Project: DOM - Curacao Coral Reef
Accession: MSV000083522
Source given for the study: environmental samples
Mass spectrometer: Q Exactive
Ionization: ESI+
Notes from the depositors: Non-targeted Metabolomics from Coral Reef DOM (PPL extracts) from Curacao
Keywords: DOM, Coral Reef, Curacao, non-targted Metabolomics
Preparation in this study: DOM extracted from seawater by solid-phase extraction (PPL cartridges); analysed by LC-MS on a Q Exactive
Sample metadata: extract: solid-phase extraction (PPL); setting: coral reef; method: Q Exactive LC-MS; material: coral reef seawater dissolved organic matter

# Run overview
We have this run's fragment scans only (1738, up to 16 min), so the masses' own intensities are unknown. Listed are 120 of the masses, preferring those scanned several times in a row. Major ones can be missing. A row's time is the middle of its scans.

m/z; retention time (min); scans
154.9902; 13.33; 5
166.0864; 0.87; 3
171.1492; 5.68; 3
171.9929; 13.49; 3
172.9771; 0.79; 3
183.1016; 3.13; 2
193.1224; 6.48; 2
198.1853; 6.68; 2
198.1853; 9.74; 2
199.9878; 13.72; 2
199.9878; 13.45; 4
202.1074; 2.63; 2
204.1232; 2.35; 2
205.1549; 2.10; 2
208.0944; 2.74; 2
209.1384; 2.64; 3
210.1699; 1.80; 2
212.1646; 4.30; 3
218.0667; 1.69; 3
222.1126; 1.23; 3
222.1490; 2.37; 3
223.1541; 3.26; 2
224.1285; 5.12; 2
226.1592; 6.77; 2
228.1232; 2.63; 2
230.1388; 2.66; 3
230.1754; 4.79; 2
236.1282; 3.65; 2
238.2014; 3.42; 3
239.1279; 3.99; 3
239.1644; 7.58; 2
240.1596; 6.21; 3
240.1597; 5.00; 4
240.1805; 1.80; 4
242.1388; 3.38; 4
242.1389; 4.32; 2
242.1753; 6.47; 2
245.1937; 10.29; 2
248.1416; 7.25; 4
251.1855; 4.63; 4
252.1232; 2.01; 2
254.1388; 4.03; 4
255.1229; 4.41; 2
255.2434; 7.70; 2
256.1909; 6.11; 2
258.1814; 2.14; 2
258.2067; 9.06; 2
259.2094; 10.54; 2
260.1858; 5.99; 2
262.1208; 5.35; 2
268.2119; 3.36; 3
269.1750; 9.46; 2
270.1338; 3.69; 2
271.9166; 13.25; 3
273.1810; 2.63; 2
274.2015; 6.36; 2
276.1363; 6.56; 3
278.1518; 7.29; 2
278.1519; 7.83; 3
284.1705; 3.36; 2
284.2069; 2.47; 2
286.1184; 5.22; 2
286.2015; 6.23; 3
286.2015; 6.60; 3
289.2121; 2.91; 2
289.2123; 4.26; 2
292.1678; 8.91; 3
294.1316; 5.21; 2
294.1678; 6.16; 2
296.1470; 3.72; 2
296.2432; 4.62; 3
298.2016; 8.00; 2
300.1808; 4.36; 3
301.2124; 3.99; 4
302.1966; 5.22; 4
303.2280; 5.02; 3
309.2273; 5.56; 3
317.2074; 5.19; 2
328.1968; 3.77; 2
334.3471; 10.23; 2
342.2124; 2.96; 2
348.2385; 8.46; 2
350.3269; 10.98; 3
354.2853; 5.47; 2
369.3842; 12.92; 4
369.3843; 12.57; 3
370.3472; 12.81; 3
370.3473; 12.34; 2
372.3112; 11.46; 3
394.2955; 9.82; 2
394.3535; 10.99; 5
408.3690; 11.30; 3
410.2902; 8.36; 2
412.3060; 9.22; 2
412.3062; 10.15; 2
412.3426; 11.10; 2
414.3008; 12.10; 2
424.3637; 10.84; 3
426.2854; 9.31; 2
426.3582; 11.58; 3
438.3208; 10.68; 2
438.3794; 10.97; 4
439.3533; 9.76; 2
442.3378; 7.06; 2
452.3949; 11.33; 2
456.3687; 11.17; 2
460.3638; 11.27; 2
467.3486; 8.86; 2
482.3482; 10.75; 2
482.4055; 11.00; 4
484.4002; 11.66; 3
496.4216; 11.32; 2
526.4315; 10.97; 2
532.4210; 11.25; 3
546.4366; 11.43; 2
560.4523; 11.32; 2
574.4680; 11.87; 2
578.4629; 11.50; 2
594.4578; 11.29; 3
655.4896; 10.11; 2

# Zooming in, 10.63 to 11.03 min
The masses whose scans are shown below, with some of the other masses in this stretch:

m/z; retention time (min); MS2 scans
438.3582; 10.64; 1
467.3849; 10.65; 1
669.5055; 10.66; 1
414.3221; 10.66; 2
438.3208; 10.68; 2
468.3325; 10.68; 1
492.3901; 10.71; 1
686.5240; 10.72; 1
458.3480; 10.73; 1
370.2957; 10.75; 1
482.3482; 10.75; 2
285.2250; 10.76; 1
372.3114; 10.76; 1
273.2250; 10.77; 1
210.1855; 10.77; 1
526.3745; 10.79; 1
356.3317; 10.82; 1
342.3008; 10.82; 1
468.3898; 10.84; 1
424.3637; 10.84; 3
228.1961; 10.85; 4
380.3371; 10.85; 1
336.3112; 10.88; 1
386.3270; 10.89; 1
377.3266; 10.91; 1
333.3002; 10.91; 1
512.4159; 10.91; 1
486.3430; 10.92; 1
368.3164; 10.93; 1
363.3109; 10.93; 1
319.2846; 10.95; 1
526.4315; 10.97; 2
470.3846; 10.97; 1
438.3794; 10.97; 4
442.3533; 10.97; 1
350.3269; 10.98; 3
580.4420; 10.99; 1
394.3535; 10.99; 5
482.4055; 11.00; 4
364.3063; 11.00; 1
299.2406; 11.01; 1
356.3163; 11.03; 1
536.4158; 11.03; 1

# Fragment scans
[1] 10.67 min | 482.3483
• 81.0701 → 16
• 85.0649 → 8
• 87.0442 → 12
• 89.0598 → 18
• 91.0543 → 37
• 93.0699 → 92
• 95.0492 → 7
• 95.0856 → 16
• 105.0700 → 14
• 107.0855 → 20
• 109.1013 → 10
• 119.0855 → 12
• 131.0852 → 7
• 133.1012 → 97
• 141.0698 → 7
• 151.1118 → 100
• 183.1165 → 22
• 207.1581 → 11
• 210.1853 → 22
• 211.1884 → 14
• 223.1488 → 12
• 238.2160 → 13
Ion formula probably C27H48NO6+. (p = 0.66)

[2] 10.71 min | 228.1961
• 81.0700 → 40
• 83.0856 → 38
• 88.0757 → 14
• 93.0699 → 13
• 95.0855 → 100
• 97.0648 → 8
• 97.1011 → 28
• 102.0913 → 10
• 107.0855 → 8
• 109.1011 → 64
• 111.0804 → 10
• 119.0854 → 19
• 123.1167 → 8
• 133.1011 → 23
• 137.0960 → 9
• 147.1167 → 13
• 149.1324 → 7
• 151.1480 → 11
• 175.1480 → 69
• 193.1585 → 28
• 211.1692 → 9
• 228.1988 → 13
Ion formula C13H26NO2+; adduct and structure open. (p = 1.00) Class: Fatty Acyls.

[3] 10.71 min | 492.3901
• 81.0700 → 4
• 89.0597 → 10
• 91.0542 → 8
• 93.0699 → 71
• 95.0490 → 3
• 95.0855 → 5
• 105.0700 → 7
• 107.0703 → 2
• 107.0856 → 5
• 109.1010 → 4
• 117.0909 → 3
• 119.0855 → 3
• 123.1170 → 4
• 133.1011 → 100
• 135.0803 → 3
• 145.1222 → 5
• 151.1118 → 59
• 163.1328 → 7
C26H54NO7+; most likely C26H50O7 as [M+NH4]+. No structure assigned. (p = 0.72)

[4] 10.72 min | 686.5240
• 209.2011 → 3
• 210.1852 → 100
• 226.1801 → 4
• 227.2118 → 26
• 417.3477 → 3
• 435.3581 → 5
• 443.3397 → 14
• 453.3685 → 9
Candidate ion formulas, none certain: C37H73N3O6P+, score 0.08.

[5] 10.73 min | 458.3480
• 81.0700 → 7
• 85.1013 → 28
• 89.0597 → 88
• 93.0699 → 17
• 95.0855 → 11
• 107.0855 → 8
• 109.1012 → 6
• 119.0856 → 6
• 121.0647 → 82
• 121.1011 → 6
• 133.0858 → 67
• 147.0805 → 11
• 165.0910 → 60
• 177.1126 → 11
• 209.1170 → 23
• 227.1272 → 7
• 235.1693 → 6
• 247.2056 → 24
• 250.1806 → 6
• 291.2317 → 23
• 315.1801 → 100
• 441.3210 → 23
Precursor loses NH3 to 441.3210. C25H48NO6+; most likely C25H44O6 as [M+NH4]+. No structure assigned. (p = 0.98). Class: Benzene and substituted derivatives.
Candidates for C25H44O6 [M+NH4]+, with the chance of each: CCCCCCC(C)(C)c1ccc(OCCOCCOCCOCCOCCO)cc1: 0.28; CCCCCCCCCc1ccc(OCCOCCOCCOCCOCCO)cc1: 0.14; other: 0.58

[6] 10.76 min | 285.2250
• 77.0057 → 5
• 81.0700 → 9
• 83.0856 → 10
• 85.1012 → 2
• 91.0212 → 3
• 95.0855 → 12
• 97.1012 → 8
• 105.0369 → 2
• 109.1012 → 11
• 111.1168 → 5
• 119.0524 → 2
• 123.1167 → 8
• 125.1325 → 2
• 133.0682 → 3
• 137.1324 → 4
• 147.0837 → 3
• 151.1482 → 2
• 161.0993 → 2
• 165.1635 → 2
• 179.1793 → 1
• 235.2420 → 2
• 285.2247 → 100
C17H33OS+; most likely C17H32OS as [M+H]+. No structure assigned. (p = 0.91)

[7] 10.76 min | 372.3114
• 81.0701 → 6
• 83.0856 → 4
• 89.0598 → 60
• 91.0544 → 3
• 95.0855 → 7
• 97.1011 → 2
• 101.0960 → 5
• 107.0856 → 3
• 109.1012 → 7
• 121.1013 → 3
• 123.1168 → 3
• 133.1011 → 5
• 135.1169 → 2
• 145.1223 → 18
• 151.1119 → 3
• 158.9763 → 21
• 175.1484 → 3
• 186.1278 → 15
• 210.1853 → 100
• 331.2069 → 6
Ion formula C21H42NO4+; adduct and structure open. (p = 0.94)

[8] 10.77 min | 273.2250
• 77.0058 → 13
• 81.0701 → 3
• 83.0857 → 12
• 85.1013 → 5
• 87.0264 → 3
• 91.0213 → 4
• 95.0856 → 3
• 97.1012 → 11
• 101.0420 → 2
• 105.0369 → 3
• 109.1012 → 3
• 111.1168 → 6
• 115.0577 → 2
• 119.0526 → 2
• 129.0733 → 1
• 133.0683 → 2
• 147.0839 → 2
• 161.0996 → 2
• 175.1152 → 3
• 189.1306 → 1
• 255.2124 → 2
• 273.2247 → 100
C16H33OS+; most likely C16H32OS as [M+H]+. No structure assigned. (p = 0.90)

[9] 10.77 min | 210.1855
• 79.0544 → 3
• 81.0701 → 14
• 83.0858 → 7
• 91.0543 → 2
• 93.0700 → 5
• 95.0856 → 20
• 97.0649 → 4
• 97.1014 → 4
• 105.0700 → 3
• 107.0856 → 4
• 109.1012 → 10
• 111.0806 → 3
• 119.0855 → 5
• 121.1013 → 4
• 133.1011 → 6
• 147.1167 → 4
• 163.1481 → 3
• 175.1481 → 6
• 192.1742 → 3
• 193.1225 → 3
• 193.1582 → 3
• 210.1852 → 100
Ion formula C13H24NO+; adduct and structure open. (p = 1.00)

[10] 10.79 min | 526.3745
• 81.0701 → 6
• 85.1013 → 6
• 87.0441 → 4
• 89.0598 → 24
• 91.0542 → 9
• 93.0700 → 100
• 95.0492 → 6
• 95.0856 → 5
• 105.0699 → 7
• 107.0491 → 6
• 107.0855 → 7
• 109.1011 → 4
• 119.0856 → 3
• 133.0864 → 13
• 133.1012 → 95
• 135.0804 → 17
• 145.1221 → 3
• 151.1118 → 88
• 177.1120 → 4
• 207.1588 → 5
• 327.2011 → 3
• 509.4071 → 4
Ion formula probably C29H52NO7+. (p = 0.83)

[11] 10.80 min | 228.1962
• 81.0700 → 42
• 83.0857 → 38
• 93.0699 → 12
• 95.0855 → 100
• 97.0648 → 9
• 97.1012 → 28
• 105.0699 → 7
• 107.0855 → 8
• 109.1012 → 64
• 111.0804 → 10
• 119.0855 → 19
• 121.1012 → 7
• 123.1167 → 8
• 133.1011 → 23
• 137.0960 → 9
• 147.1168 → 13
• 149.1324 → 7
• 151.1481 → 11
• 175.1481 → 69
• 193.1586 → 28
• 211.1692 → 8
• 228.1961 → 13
Ion formula C13H26NO2+; adduct and structure open. (p = 1.00) Class: Fatty Acyls.

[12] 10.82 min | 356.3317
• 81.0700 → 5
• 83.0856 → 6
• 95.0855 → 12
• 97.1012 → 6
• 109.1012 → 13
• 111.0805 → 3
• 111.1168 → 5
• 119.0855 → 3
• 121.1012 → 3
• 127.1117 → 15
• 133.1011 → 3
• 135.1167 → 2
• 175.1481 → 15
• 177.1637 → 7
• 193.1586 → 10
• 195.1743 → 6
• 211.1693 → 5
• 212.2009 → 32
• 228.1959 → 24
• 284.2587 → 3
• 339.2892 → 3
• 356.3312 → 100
Fragments with one fitting formula: 127.1117 C8H15O+, 109.1012 C8H13+, 97.1012 C7H13+, 95.0855 C7H11+, 83.0856 C6H11+.

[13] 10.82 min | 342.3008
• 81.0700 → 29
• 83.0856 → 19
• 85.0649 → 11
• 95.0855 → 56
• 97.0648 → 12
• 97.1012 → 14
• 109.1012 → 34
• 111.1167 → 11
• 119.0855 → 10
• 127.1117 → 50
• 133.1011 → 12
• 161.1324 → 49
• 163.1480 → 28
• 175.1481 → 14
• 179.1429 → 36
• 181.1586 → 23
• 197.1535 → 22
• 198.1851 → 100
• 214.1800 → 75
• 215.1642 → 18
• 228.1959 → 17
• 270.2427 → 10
Ion formula C20H40NO3+; adduct and structure open. (p = 0.91)

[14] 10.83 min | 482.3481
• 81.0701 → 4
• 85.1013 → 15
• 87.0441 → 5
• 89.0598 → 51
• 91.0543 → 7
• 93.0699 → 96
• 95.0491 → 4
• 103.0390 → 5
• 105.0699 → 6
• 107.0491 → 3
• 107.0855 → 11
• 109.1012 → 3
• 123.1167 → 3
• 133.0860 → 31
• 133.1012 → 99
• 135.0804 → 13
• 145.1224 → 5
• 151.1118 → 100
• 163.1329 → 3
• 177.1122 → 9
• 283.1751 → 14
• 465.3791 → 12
Ion formula probably C27H48NO6+. (p = 0.66)

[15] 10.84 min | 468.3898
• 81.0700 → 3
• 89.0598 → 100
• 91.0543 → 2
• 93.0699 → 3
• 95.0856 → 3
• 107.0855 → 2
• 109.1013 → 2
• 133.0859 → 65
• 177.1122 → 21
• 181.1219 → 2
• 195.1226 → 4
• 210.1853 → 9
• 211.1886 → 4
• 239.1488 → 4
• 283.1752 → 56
C24H54NO7+; most likely C24H50O7 as [M+NH4]+. No structure assigned. (p = 0.83). Class: Organooxygen compounds.
Candidates for C24H50O7 [M+NH4]+, with the chance of each: Hexaethylene glycol monododecyl ether, CCCCCCCCCCCCOCCOCCOCCOCCOCCOCCO: 0.33; CCCCCCCCCCC(C)OCCOCCOCCOCCOCCOCCO (in silico): 0.05; other: 0.62

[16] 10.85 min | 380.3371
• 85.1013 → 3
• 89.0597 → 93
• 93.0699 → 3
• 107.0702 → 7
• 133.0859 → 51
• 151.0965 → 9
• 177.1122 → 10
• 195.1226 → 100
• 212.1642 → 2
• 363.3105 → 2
Fragments with one fitting formula: 151.0965 C6H15O4+, 133.0859 C6H13O3+, 107.0702 C4H11O3+, 89.0597 C4H9O2+. Possible markers: 133.0859 (polyethylene glycol unit), 89.0597 (polyethylene glycol unit).

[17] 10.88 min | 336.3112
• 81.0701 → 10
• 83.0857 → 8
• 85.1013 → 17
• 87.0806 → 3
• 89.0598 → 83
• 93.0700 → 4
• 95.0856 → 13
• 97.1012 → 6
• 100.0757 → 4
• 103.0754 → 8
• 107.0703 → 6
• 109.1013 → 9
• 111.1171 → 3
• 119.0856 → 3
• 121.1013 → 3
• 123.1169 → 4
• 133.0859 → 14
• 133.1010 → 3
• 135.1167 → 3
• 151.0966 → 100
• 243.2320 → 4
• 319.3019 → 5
Tentatively Triethylene Glycol Monododecyl Ether, CCCCCCCCCCCCOCCOCCOCCO or a related isomer (C18H38O4, [M+NH4]+). (p = 0.68) Class: Organooxygen compounds.

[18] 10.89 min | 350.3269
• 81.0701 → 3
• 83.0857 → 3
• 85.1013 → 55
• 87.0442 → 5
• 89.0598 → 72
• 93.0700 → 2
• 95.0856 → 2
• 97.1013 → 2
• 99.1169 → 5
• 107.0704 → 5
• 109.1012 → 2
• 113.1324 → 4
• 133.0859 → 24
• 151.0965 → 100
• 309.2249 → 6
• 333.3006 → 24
Precursor loses NH3 to 333.3006. Tentatively 2-[2-(2-tridecoxyethoxy)ethoxy]ethanol, CCCCCCCCCCCCCOCCOCCOCCO or a related isomer (C19H40O4, [M+NH4]+). (p = 0.57) Class: Organooxygen compounds.

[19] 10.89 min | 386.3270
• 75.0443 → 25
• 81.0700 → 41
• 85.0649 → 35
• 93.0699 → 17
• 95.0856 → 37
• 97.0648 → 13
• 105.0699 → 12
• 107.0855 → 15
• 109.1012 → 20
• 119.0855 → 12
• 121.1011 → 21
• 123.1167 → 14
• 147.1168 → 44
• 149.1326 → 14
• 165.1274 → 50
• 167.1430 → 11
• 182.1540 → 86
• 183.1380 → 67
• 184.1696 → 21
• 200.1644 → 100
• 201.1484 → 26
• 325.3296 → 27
Ion formula probably C22H44NO4+. (p = 0.88)

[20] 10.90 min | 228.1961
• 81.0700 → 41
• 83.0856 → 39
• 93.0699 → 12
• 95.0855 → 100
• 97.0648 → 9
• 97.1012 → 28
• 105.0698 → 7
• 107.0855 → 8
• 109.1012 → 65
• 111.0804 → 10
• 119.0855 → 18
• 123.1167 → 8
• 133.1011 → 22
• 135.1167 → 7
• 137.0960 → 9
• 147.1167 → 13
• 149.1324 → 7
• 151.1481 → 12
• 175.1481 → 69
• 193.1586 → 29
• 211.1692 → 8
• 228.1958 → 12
Ion formula C13H26NO2+; adduct and structure open. (p = 1.00) Class: Fatty Acyls.

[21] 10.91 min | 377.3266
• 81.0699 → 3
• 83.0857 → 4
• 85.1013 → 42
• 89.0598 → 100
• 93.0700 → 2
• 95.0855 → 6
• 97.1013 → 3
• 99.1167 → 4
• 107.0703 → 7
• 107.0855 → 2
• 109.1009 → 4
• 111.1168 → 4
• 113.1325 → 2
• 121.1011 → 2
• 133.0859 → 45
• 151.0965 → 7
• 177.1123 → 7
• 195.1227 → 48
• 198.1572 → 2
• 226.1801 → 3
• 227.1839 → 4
C21H45O5+; most likely C21H44O5 as [M+H]+. No structure assigned. (p = 0.98). Class: Organooxygen compounds.
Candidates for C21H44O5 [M+H]+, with the chance of each: 2-[2-[2-(2-tridecoxyethoxy)ethoxy]ethoxy]ethanol, CCCCCCCCCCCCCOCCOCCOCCOCCO: 0.43; 2-[2-[2-[2-(11-methyldodecoxy)ethoxy]ethoxy]ethoxy]ethanol, CC(C)CCCCCCCCCCOCCOCCOCCOCCO: 0.05; other: 0.52

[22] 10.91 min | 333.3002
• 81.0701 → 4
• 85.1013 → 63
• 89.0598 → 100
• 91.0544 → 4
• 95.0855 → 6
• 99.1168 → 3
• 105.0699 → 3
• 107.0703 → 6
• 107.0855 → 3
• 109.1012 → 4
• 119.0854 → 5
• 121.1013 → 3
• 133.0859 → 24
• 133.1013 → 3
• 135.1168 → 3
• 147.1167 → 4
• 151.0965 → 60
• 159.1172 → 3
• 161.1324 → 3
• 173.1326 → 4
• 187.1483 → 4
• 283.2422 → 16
Appears at about the same time as scan 18, and together they fit one molecule, C19H40O4, as [M+NH4]+ there and [M+H]+ here. The ion is then C19H41O4+.

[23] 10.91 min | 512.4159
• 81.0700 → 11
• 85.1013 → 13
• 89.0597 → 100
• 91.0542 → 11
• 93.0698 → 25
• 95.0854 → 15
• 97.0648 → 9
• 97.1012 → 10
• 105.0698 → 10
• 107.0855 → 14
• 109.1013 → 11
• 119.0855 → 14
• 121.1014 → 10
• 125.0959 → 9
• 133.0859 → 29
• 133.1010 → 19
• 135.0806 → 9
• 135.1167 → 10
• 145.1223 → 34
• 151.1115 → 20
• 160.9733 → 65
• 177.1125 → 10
Ion formula probably C26H58NO8+. (p = 0.57).
Candidates for C26H54O8 [M+NH4]+, with the chance of each: Dodecylheptaglycol, CCCCCCCCCCCCOCCOCCOCCOCCOCCOCCOCCO: 0.19; other: 0.81

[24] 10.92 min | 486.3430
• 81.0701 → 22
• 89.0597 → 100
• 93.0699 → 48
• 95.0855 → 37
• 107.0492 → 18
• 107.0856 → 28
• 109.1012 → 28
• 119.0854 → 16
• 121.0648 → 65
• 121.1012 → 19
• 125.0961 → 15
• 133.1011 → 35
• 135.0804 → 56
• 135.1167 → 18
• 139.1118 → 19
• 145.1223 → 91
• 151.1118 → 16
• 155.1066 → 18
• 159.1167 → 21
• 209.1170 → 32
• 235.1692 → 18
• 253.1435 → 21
Ion formula C26H48NO7+; adduct and structure open. (p = 1.00)

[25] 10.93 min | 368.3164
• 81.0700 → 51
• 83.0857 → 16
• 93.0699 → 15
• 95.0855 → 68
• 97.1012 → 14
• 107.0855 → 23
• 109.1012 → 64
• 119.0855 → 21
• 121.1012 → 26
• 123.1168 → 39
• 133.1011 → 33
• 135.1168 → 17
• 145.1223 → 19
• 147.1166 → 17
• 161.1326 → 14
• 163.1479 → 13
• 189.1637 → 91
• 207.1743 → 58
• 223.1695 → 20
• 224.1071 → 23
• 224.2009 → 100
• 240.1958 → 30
Ion formula probably C22H42NO3+. (p = 0.90)

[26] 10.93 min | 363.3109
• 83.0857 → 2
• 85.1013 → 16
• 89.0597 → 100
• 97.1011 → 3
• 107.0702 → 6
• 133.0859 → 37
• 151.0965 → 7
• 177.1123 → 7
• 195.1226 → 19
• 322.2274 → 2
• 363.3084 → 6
Tentatively 3,6,9,12-Tetraoxatetracosan-1-ol, CCCCCCCCCCCCOCCOCCOCCOCCO or a related isomer (C20H42O5, [M+H]+). (p = 0.58). Class: Organooxygen compounds.
Candidates for C20H42O5 [M+H]+, with the chance of each: 3,6,9,12-Tetraoxatetracosan-1-ol, CCCCCCCCCCCCOCCOCCOCCOCCO: 0.30; 2-[2-[2-[2-(3-methylundecoxy)ethoxy]ethoxy]ethoxy]ethanol, CCCCCCCCC(C)CCOCCOCCOCCOCCO: 0.03; other: 0.67

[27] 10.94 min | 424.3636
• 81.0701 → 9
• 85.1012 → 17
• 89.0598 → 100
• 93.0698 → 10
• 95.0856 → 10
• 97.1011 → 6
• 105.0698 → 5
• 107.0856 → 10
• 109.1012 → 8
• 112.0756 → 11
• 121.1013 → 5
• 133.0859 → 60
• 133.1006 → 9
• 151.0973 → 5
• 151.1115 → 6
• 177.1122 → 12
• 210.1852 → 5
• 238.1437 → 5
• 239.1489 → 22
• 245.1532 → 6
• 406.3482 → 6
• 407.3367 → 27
Precursor loses NH3 to 407.3367. Likely Laureth-5, CCCCCCCCCCCCOCCOCCOCCOCCOCCO or a close isomer (C22H46O6, [M+NH4]+). (p = 0.77) Class: Organooxygen compounds.

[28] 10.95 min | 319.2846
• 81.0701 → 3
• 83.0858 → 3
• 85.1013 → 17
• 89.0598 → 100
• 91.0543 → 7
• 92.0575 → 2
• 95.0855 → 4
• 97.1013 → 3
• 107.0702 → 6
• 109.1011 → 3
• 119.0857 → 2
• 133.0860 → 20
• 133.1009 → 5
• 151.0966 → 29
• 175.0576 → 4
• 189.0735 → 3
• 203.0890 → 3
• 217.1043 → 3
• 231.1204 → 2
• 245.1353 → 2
Appears at about the same time as scan 17, and the two masses fit one molecule, C18H38O4, as [M+NH4]+ there and [M+H]+ here. C18H38O4, [M+H]+: Triethylene Glycol Monododecyl Ether or an isomer (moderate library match). CCCCCCCCCCCCOCCOCCOCCO Chain, branch and double-bond positions are not determined.

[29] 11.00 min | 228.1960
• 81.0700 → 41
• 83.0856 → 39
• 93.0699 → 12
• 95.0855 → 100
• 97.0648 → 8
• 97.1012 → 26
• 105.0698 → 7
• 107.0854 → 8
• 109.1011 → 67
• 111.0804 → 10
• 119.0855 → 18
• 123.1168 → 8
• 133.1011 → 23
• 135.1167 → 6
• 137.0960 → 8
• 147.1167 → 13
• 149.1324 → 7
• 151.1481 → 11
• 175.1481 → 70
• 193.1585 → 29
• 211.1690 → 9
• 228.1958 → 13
Ion formula C13H26NO2+; adduct and structure open. (p = 1.00) Class: Fatty Acyls.

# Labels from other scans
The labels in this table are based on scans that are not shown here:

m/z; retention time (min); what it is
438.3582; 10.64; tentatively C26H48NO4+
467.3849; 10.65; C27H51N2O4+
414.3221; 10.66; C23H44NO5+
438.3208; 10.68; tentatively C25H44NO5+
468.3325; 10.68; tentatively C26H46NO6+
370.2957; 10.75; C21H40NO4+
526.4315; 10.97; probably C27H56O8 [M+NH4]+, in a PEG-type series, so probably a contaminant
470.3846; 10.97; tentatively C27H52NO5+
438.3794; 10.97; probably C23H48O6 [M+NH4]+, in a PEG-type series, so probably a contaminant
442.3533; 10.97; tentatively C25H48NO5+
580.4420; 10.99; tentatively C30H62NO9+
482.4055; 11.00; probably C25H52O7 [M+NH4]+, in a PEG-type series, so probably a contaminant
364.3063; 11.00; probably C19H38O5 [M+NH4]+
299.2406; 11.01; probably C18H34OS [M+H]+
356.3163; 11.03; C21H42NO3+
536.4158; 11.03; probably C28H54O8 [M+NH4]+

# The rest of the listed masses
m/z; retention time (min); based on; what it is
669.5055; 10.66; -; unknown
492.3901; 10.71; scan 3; probably C26H50O7 [M+NH4]+
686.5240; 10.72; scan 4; unknown
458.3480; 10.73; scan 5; probably C25H44O6 [M+NH4]+
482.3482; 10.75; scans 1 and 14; tentatively C27H48NO6+
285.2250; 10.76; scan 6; probably C17H32OS [M+H]+
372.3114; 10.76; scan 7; C21H42NO4+
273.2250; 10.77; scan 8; probably C16H32OS [M+H]+
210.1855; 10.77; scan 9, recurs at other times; C13H24NO+ (perhaps background, or a peak's tail)
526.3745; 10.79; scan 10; tentatively C29H52NO7+
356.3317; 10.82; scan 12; unknown
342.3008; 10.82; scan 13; C20H40NO3+
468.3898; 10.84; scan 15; probably C24H50O7 [M+NH4]+, in a PEG-type series, so probably a contaminant
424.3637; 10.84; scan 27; likely Laureth-5 or an isomer, C22H46O6 [M+NH4]+, usually a lab contaminant
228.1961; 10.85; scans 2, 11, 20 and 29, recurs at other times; C13H26NO2+ (perhaps background, or a peak's tail)
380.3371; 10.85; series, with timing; probably [M+NH4]+ of the molecule that gives 363.3109 (tentatively 3,6,9,12-Tetraoxatetracosan-1-ol or an isomer), usually a lab contaminant
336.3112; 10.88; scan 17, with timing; probably [M+NH4]+ of the molecule that gives 319.2846 (tentatively Triethylene Glycol Monododecyl Ether or an isomer), usually a lab contaminant
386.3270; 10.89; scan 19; tentatively C22H44NO4+
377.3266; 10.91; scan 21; probably C21H44O5 [M+H]+
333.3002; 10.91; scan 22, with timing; probably [M+H]+ of the molecule that gives 350.3269 (tentatively 2-[2-(2-tridecoxyethoxy)ethoxy]ethanol or an isomer), usually a lab contaminant
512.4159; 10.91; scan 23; tentatively C26H58NO8+, in a PEG-type series, so probably a contaminant
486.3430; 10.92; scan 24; C26H48NO7+
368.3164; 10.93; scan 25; tentatively C22H42NO3+
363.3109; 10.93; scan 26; tentatively 3,6,9,12-Tetraoxatetracosan-1-ol or an isomer, C20H42O5 [M+H]+, usually a lab contaminant
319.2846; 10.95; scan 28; tentatively Triethylene Glycol Monododecyl Ether or an isomer, C18H38O4 [M+H]+, usually a lab contaminant
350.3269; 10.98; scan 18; tentatively 2-[2-(2-tridecoxyethoxy)ethoxy]ethanol or an isomer, C19H40O4 [M+NH4]+, usually a lab contaminant
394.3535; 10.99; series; probably a PEG-type polymer or detergent, in a series 44.026 Da apart in neutral mass

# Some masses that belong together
- At 10.93 min, 2 masses probably come from one molecule, tentatively 3,6,9,12-Tetraoxatetracosan-1-ol or an isomer (C20H42O5), usually a lab contaminant: 363.3109 [M+H]+ and 380.3371 [M+NH4]+.
- At 10.95 min, 2 masses probably come from one molecule, tentatively Triethylene Glycol Monododecyl Ether or an isomer (C18H38O4), usually a lab contaminant: 319.2846 [M+H]+ and 336.3112 [M+NH4]+.
- At 10.98 min, 2 masses probably come from one molecule, tentatively 2-[2-(2-tridecoxyethoxy)ethoxy]ethanol or an isomer (C19H40O4), usually a lab contaminant: 350.3269 [M+NH4]+ and 333.3002 [M+H]+.